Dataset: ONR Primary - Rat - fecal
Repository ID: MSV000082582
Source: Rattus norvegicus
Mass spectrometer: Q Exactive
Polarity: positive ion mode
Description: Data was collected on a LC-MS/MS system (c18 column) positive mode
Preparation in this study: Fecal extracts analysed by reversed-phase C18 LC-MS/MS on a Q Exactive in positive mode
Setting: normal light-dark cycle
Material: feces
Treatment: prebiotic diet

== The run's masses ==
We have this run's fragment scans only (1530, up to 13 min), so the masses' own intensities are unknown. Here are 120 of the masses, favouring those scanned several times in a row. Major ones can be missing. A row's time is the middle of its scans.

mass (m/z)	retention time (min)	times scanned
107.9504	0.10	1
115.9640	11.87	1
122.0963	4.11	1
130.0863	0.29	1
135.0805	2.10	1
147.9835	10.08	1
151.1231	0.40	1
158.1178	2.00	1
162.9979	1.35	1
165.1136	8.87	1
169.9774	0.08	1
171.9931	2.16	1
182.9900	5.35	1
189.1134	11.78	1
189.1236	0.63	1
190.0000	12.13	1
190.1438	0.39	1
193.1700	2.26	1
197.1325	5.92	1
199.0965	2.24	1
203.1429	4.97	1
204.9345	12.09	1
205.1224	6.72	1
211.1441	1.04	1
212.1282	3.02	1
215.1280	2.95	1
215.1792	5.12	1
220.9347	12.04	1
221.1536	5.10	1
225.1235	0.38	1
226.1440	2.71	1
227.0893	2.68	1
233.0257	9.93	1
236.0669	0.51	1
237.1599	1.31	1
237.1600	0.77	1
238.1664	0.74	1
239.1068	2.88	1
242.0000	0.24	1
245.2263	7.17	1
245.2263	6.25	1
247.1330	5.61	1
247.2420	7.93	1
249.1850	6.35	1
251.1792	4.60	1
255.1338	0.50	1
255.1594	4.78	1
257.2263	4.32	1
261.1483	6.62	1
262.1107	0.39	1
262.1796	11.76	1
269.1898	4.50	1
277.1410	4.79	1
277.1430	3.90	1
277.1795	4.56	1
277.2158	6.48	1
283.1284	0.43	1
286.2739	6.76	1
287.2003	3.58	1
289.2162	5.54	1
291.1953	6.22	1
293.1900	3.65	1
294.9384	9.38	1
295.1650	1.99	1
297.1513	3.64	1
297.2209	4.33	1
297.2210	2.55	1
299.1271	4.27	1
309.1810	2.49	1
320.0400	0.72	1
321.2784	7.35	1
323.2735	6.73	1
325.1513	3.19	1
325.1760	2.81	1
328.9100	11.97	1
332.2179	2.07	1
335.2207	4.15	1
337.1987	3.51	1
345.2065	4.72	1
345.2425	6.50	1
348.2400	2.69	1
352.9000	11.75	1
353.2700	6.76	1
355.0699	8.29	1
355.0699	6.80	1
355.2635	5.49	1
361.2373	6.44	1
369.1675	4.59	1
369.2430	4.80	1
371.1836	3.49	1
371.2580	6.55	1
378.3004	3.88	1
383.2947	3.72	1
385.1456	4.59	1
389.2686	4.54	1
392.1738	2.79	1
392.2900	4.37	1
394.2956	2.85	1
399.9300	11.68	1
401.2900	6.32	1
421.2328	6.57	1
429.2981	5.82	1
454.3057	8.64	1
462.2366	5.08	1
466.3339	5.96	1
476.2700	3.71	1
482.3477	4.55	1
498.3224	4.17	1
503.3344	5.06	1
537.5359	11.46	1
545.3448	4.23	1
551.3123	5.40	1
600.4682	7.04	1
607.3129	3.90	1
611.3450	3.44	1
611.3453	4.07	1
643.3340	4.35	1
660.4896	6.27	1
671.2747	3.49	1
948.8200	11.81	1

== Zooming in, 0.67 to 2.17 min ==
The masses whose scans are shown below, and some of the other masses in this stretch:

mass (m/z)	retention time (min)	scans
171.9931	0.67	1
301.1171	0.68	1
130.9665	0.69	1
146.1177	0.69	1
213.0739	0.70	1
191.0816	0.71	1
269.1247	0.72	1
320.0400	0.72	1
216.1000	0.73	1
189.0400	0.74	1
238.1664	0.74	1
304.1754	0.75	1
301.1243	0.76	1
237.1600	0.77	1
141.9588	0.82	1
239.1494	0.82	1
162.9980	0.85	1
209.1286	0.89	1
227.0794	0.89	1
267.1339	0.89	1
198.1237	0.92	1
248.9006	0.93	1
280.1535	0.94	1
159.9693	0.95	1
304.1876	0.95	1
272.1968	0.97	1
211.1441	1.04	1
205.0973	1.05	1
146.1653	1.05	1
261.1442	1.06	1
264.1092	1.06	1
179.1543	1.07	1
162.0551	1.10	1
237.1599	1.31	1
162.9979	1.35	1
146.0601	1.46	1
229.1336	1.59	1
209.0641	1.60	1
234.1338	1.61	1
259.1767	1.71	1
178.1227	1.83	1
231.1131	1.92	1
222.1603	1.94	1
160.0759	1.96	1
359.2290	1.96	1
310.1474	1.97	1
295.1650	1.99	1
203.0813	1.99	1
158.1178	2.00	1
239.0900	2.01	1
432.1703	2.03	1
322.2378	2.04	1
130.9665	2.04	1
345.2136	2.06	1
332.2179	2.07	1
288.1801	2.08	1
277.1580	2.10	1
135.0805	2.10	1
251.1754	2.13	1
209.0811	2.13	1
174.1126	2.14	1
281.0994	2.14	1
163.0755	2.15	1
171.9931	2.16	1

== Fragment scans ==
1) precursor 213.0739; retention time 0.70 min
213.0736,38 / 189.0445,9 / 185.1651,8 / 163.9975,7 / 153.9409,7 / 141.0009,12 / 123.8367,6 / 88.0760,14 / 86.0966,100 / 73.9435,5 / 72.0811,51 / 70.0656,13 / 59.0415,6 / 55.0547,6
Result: By mass alone: 70.0656 C4H8N+, 55.0547 C4H7+.

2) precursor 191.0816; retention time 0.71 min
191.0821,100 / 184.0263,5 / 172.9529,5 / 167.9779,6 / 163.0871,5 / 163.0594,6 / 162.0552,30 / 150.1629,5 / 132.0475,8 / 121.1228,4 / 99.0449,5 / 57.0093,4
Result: Best ion formula, uncertain: C10H11N2O2+. Estimated probability 0.71.
Candidates for C10H10N2O2 [M+H]+, with the chance of each: 5-hydroxy-2,4-dimethylphthalazin-1-one, Cc1nn(C)c(=O)c2cccc(O)c12 7% | CNC=C1C(O)=Nc2ccc(O)cc21 (in silico) 4% | something else 89%
Peak formulas, by exact mass: 191.0821 = C10H11N2O2+ (precursor) | 163.0871 = C9H11N2O+ | 162.0552 = C9H8NO2+ | 99.0449 = C5H7O2+

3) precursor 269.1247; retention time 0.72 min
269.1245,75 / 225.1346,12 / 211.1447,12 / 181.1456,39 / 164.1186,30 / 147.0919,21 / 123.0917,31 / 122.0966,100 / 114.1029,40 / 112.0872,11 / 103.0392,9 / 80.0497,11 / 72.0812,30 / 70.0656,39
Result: Neutral losses: CO2 to 225.1346. Tentative formulas, best first: C11H17N4O4+, score 0.54. The first would be C11H16N4O4 as [M+H]+. Assuming C11H17N4O4+: assigned ions: 225.1346 C10H17N4O2+, 181.1456 C9H17N4+, 164.1186 C9H14N3+, 147.0919 C9H11N2+, 123.0917 C7H11N2+, 122.0966 C8H12N+, 114.1029 C5H12N3+, 112.0872 C5H10N3+, 103.0392 C4H7O3+, 80.0497 C5H6N+, 72.0812 C4H10N+, 70.0656 C4H8N+.

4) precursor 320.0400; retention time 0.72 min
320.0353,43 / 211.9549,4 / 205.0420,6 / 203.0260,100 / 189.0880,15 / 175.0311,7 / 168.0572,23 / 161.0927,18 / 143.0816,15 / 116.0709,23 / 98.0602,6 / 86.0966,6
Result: By mass alone: 143.0816 C6H11N2O2+, 116.0709 C5H10NO2+, 98.0602 C5H8NO+, 86.0966 C5H12N+.

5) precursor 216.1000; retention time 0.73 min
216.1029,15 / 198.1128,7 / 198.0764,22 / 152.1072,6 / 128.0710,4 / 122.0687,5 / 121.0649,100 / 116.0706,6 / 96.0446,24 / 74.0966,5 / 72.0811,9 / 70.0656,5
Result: Ion C13H14NO2+, likely [M+H]+ of C13H13NO2; structure open. Estimated probability 0.82.
Peak formulas, by exact mass: 216.1029 = C13H14NO2+ (precursor) | 128.0710 = C6H10NO2+ | 121.0649 = C8H9O+ | 116.0706 = C5H10NO2+ | 96.0446 = C5H6NO+ | 70.0656 = C4H8N+

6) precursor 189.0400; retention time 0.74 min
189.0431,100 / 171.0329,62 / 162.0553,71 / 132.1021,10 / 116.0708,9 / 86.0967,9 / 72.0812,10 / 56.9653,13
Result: Unknown.

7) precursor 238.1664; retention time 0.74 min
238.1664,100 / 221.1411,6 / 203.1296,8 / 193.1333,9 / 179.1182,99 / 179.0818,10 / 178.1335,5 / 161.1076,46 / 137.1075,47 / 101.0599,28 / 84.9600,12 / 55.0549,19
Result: [M+H]+ of C11H19N5O; best candidate, uncertain: Argvalin, CC(C)c1ncc(CCCN=C(N)N)[nH]c1=O. Estimated probability 0.54.
Candidates for C11H19N5O [M+H]+, with the chance of each: Argvalin, CC(C)c1ncc(CCCN=C(N)N)[nH]c1=O 54% | something else 46%
Peak formulas, by exact mass: 238.1664 = C11H20N5O+ (precursor) | 203.1296 = C11H15N4+ | 179.1182 = C10H15N2O+ | 178.1335 = C10H16N3+ | 161.1076 = C10H13N2+ | 137.1075 = C8H13N2+ | 55.0549 = C4H7+

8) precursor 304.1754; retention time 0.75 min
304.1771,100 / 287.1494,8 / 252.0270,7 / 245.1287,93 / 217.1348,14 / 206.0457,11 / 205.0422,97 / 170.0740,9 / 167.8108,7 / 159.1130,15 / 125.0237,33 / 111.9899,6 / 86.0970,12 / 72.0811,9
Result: Best ion formula, uncertain: C15H22N5O2+. A better scan would help confirm this.

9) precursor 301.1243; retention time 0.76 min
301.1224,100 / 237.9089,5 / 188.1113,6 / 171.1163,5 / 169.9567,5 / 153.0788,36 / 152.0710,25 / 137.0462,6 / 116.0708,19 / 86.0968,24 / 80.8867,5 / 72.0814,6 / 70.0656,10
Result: By mass alone: 171.1163 C13H15+, 137.0462 C5H5N4O+, 86.0968 C5H12N+, 72.0814 C4H10N+, 70.0656 C4H8N+. Commonly read as 86.0968 (leucine or isoleucine immonium), 70.0656 (proline immonium), though other structures fit. Tentative formulas, best first: C9H21N2O9+, score 0.14.

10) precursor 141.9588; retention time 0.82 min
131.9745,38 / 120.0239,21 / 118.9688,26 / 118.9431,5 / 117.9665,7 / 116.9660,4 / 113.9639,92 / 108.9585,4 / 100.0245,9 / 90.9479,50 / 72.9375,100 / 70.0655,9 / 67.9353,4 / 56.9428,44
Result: Reads as inorganic or metal-containing ion. Estimated probability 0.80.

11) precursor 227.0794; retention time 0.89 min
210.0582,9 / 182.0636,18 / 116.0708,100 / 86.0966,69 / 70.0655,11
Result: [M+Na]+ of C11H12N2O2; best candidate, uncertain: Tryptophan, NC(Cc1c[nH]c2ccccc12)C(=O)O. Estimated probability 0.57.
Candidates for C11H12N2O2 [M+Na]+, with the chance of each: Tryptophan, NC(Cc1c[nH]c2ccccc12)C(=O)O 57% | something else 43%
Peak formulas, by exact mass: 116.0708 = C5H10NO2+ | 70.0655 = C4H8N+

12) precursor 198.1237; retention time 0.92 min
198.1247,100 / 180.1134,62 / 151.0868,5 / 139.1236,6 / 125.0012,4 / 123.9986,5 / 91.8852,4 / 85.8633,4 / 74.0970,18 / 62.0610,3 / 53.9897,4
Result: Ion C9H16N3O2+, likely [M+H]+ of C9H15N3O2; structure open. Estimated probability 0.78.
Candidates for C9H15N3O2 [M+H]+, with the chance of each: CNc1c(C(C)O)c(C)nn(C)c1=O 10% | something else 90%
Peak formulas, by exact mass: 198.1247 = C9H16N3O2+ (precursor) | 180.1134 = C9H14N3O+ | 151.0868 = C8H11N2O+ | 139.1236 = C8H15N2+ | 74.0970 = C4H12N+ | 62.0610 = C2H8NO+

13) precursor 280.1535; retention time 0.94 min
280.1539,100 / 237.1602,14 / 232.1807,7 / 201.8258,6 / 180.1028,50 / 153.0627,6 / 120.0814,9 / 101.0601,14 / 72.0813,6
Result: Best ion formula, uncertain: C15H22NO4+. A better scan would help confirm this. Estimated probability 0.72.
Peak formulas, by exact mass: 280.1539 = C15H22NO4+ (precursor) | 180.1028 = C10H14NO2+ | 120.0814 = C8H10N+ | 101.0601 = C5H9O2+ | 72.0813 = C4H10N+

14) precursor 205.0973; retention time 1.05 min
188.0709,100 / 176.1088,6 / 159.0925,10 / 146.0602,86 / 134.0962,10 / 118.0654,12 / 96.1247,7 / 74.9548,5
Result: Likely Tryptophan, NC(Cc1c[nH]c2ccccc12)C(=O)O (C11H12N2O2, [M+H]+). Estimated probability 0.82. Likely class: Indoles and derivatives.
Candidates for C11H12N2O2 [M+H]+, with the chance of each: Tryptophan, NC(Cc1c[nH]c2ccccc12)C(=O)O 82% | something else 18%
Peak formulas, by exact mass: 188.0709 = C11H10NO2+ | 159.0925 = C10H11N2+ tryptophan immonium | 146.0602 = C9H8NO+ | 134.0962 = C9H12N+ | 118.0654 = C8H8N+

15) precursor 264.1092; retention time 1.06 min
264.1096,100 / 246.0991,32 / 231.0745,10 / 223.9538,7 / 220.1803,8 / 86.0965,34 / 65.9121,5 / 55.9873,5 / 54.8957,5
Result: Best ion formula, uncertain: C11H14N5O3+.

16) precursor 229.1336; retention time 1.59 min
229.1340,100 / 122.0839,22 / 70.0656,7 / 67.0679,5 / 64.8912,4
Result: Ion C14H17N2O+, likely [M+H]+ of C14H16N2O; structure open. Estimated probability 0.89.
Peak formulas, by exact mass: 229.1340 = C14H17N2O+ (precursor) | 122.0839 = C7H10N2+• | 70.0656 = C4H8N+

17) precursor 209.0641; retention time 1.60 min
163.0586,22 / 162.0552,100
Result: Ion C10H10NO4+, likely [M+H]+ of C10H9NO4; structure open. What was isolated is the M+1 isotope of that ion. Estimated probability 0.83.

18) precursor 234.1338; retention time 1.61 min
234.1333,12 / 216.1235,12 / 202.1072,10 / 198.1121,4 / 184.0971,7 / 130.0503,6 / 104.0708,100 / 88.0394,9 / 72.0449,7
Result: [M+H]+ of C10H19NO5; best candidate, uncertain: Methyl pantothenate, COC(=O)CCNC(=O)C(O)C(C)(C)CO. Estimated probability 0.63. Likely class: Carboxylic acids and derivatives.
Candidates for C10H19NO5 [M+H]+, with the chance of each: Methyl pantothenate, COC(=O)CCNC(=O)C(O)C(C)(C)CO 63% | something else 37%
Peak formulas, by exact mass: 234.1333 = C10H20NO5+ (precursor) | 216.1235 = C10H18NO4+ | 202.1072 = C9H16NO4+ | 198.1121 = C10H16NO3+ | 184.0971 = C9H14NO3+ | 130.0503 = C5H8NO3+ | 104.0708 = C4H10NO2+ | 88.0394 = C3H6NO2+ | 72.0449 = C3H6NO+

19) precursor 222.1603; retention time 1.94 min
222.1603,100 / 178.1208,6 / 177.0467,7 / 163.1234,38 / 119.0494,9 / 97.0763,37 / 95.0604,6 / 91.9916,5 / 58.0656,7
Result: Best ion formula, uncertain: C12H20N3O+. Estimated probability 0.60.
Peak formulas, by exact mass: 222.1603 = C12H20N3O+ (precursor) | 163.1234 = C10H15N2+ | 119.0494 = C8H7O+ | 97.0763 = C5H9N2+ | 95.0604 = C5H7N2+ | 58.0656 = C3H8N+

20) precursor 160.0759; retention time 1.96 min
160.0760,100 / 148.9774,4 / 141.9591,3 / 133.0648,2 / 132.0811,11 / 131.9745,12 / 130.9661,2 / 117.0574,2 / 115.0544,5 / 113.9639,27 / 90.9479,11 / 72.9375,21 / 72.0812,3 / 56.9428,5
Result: Composition C10H10NO+; not identified further. A better scan would help confirm this.

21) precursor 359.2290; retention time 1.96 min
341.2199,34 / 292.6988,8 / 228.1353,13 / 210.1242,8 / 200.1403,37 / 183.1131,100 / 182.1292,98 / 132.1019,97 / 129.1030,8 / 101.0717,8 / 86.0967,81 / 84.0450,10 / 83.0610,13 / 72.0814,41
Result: [M+H]+ of C16H30N4O5; a weak lead is Gln-Val-Leu, CC(C)CC(NC(=O)C(NC(=O)C(N)CCC(N)=O)C(C)C)C(=O)O or something close to it. Estimated probability 0.51.
Candidates for C16H30N4O5 [M+H]+, with the chance of each: Gln-Val-Leu, CC(C)CC(NC(=O)C(NC(=O)C(N)CCC(N)=O)C(C)C)C(=O)O 33% | Gln-Val-Ile, CCC(C)C(NC(=O)C(NC(=O)C(N)CCC(N)=O)C(C)C)C(=O)O 12% | something else 55%
Peak formulas, by exact mass: 341.2199 = C16H29N4O4+ | 228.1353 = C10H18N3O3+ | 210.1242 = C10H16N3O2+ | 200.1403 = C9H18N3O2+ | 183.1131 = C9H15N2O2+ | 182.1292 = C9H16N3O+ | 132.1019 = C6H14NO2+ | 129.1030 = C6H13N2O+ | 101.0717 = C4H9N2O+ | 86.0967 = C5H12N+ | 84.0450 = C4H6NO+ | 83.0610 = C4H7N2+ | 72.0814 = C4H10N+

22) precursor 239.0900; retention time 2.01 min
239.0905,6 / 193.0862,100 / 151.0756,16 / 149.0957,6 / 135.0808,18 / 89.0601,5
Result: Ion C12H15O5+, likely [M+H]+ of C12H14O5; structure open. Estimated probability 0.84.
Peak formulas, by exact mass: 239.0905 = C12H15O5+ (precursor) | 193.0862 = C11H13O3+ | 151.0756 = C9H11O2+ | 149.0957 = C10H13O+ | 135.0808 = C9H11O+ | 89.0601 = C4H9O2+

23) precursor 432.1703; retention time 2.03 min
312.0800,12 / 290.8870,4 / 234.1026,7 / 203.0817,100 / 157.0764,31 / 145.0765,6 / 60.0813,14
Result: Tentative formulas, best first: C28H22N3O2+, score 0.69. The first would be C28H21N3O2 as [M+H]+. Assuming C28H22N3O2+: assigned product ions: 234.1026 C15H12N3+, 203.0817 C11H11N2O2+, 157.0764 C10H9N2+, 145.0765 C9H9N2+.

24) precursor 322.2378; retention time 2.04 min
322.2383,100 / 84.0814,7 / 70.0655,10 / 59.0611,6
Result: Best ion formula, uncertain: C19H32NO3+. Estimated probability 0.83.
Candidates for C19H31NO3 [M+H]+, with the chance of each: Cc1ccc(C)c(OCCOCCN2CC(C)OC(C)C2)c1C 12% | something else 88%
Peak formulas, by exact mass: 322.2383 = C19H32NO3+ (precursor) | 84.0814 = C5H10N+ | 70.0655 = C4H8N+

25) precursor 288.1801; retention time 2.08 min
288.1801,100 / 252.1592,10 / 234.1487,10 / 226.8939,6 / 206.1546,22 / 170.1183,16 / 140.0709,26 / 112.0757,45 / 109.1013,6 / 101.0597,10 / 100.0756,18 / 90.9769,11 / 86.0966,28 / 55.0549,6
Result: Ion C14H26NO5+, likely [M+H]+ of C14H25NO5; structure open. Estimated probability 0.85.
Peak formulas, by exact mass: 288.1801 = C14H26NO5+ (precursor) | 252.1592 = C14H22NO3+ | 234.1487 = C14H20NO2+ | 206.1546 = C13H20NO+ | 170.1183 = C9H16NO2+ | 140.0709 = C7H10NO2+ | 112.0757 = C6H10NO+ | 109.1013 = C8H13+ | 101.0597 = C5H9O2+ | 100.0756 = C5H10NO+ | 86.0966 = C5H12N+ | 55.0549 = C4H7+

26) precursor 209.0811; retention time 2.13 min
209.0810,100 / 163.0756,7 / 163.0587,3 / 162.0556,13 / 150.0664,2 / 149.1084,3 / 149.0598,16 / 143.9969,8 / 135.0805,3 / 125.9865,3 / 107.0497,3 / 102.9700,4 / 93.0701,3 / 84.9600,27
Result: Best ion formula, uncertain: C11H13O4+. A better scan would help confirm this.

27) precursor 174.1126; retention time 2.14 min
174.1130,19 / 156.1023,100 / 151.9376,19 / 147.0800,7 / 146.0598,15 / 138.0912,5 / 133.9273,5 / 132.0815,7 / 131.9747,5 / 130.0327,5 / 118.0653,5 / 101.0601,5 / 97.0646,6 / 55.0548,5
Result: Ion C8H16NO3+, likely [M+H]+ of C8H15NO3; structure open. Estimated probability 0.81.
Peak formulas, by exact mass: 174.1130 = C8H16NO3+ (precursor) | 156.1023 = C8H14NO2+ | 138.0912 = C8H12NO+ | 101.0601 = C5H9O2+ | 97.0646 = C6H9O+ | 55.0548 = C4H7+

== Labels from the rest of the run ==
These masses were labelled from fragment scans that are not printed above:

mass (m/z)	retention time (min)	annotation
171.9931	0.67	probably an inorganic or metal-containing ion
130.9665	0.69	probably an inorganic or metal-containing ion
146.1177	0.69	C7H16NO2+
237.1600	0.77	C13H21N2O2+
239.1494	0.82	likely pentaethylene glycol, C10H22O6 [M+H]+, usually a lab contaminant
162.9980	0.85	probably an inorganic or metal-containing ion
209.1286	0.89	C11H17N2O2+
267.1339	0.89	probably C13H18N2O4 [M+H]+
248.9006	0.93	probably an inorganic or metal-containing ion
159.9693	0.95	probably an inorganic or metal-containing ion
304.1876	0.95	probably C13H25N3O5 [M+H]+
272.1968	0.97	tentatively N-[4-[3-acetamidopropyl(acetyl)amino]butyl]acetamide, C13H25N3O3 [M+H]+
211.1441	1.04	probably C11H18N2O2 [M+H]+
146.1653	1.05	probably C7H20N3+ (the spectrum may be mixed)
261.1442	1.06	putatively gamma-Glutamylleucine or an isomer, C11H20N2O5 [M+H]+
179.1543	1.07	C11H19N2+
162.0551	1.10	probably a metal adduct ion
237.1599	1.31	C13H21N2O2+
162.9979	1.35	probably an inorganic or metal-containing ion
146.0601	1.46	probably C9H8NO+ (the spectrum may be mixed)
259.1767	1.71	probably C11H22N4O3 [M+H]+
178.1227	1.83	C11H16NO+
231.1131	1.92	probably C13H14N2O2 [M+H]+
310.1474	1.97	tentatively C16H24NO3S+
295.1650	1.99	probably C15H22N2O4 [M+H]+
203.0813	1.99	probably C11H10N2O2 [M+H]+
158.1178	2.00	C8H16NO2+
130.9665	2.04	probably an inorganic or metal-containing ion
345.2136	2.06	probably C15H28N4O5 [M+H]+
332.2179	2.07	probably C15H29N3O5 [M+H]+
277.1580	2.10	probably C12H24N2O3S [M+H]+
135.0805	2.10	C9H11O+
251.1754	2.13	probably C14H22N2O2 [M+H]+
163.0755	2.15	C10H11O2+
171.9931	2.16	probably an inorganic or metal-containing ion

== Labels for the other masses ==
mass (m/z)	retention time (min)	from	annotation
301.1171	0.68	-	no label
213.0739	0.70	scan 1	no label
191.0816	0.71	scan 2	tentatively C10H11N2O2+
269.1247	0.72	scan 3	no label
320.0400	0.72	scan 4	no label
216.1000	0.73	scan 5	probably C13H13NO2 [M+H]+
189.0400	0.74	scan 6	no label
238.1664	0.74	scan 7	tentatively Argvalin, C11H19N5O [M+H]+
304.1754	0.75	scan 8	tentatively C15H22N5O2+
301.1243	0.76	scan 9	no label
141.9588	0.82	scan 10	probably an inorganic or metal-containing ion
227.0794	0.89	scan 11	tentatively Tryptophan, C11H12N2O2 [M+Na]+
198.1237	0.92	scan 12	probably C9H15N3O2 [M+H]+
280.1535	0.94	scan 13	tentatively C15H22NO4+
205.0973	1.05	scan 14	likely Tryptophan, C11H12N2O2 [M+H]+
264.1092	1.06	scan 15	tentatively C11H14N5O3+
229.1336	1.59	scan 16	probably C14H16N2O [M+H]+
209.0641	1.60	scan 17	perhaps an isotope peak of C10H10NO4+
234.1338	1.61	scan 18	tentatively Methyl pantothenate, C10H19NO5 [M+H]+
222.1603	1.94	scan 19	tentatively C12H20N3O+
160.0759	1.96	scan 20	probably C10H10NO+
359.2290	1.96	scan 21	tentatively Gln-Val-Leu or an isomer, C16H30N4O5 [M+H]+
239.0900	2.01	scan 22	probably C12H14O5 [M+H]+
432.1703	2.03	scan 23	no label
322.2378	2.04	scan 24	tentatively C19H32NO3+
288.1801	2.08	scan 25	probably C14H25NO5 [M+H]+
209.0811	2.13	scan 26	tentatively C11H13O4+
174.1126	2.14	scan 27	probably C8H15NO3 [M+H]+
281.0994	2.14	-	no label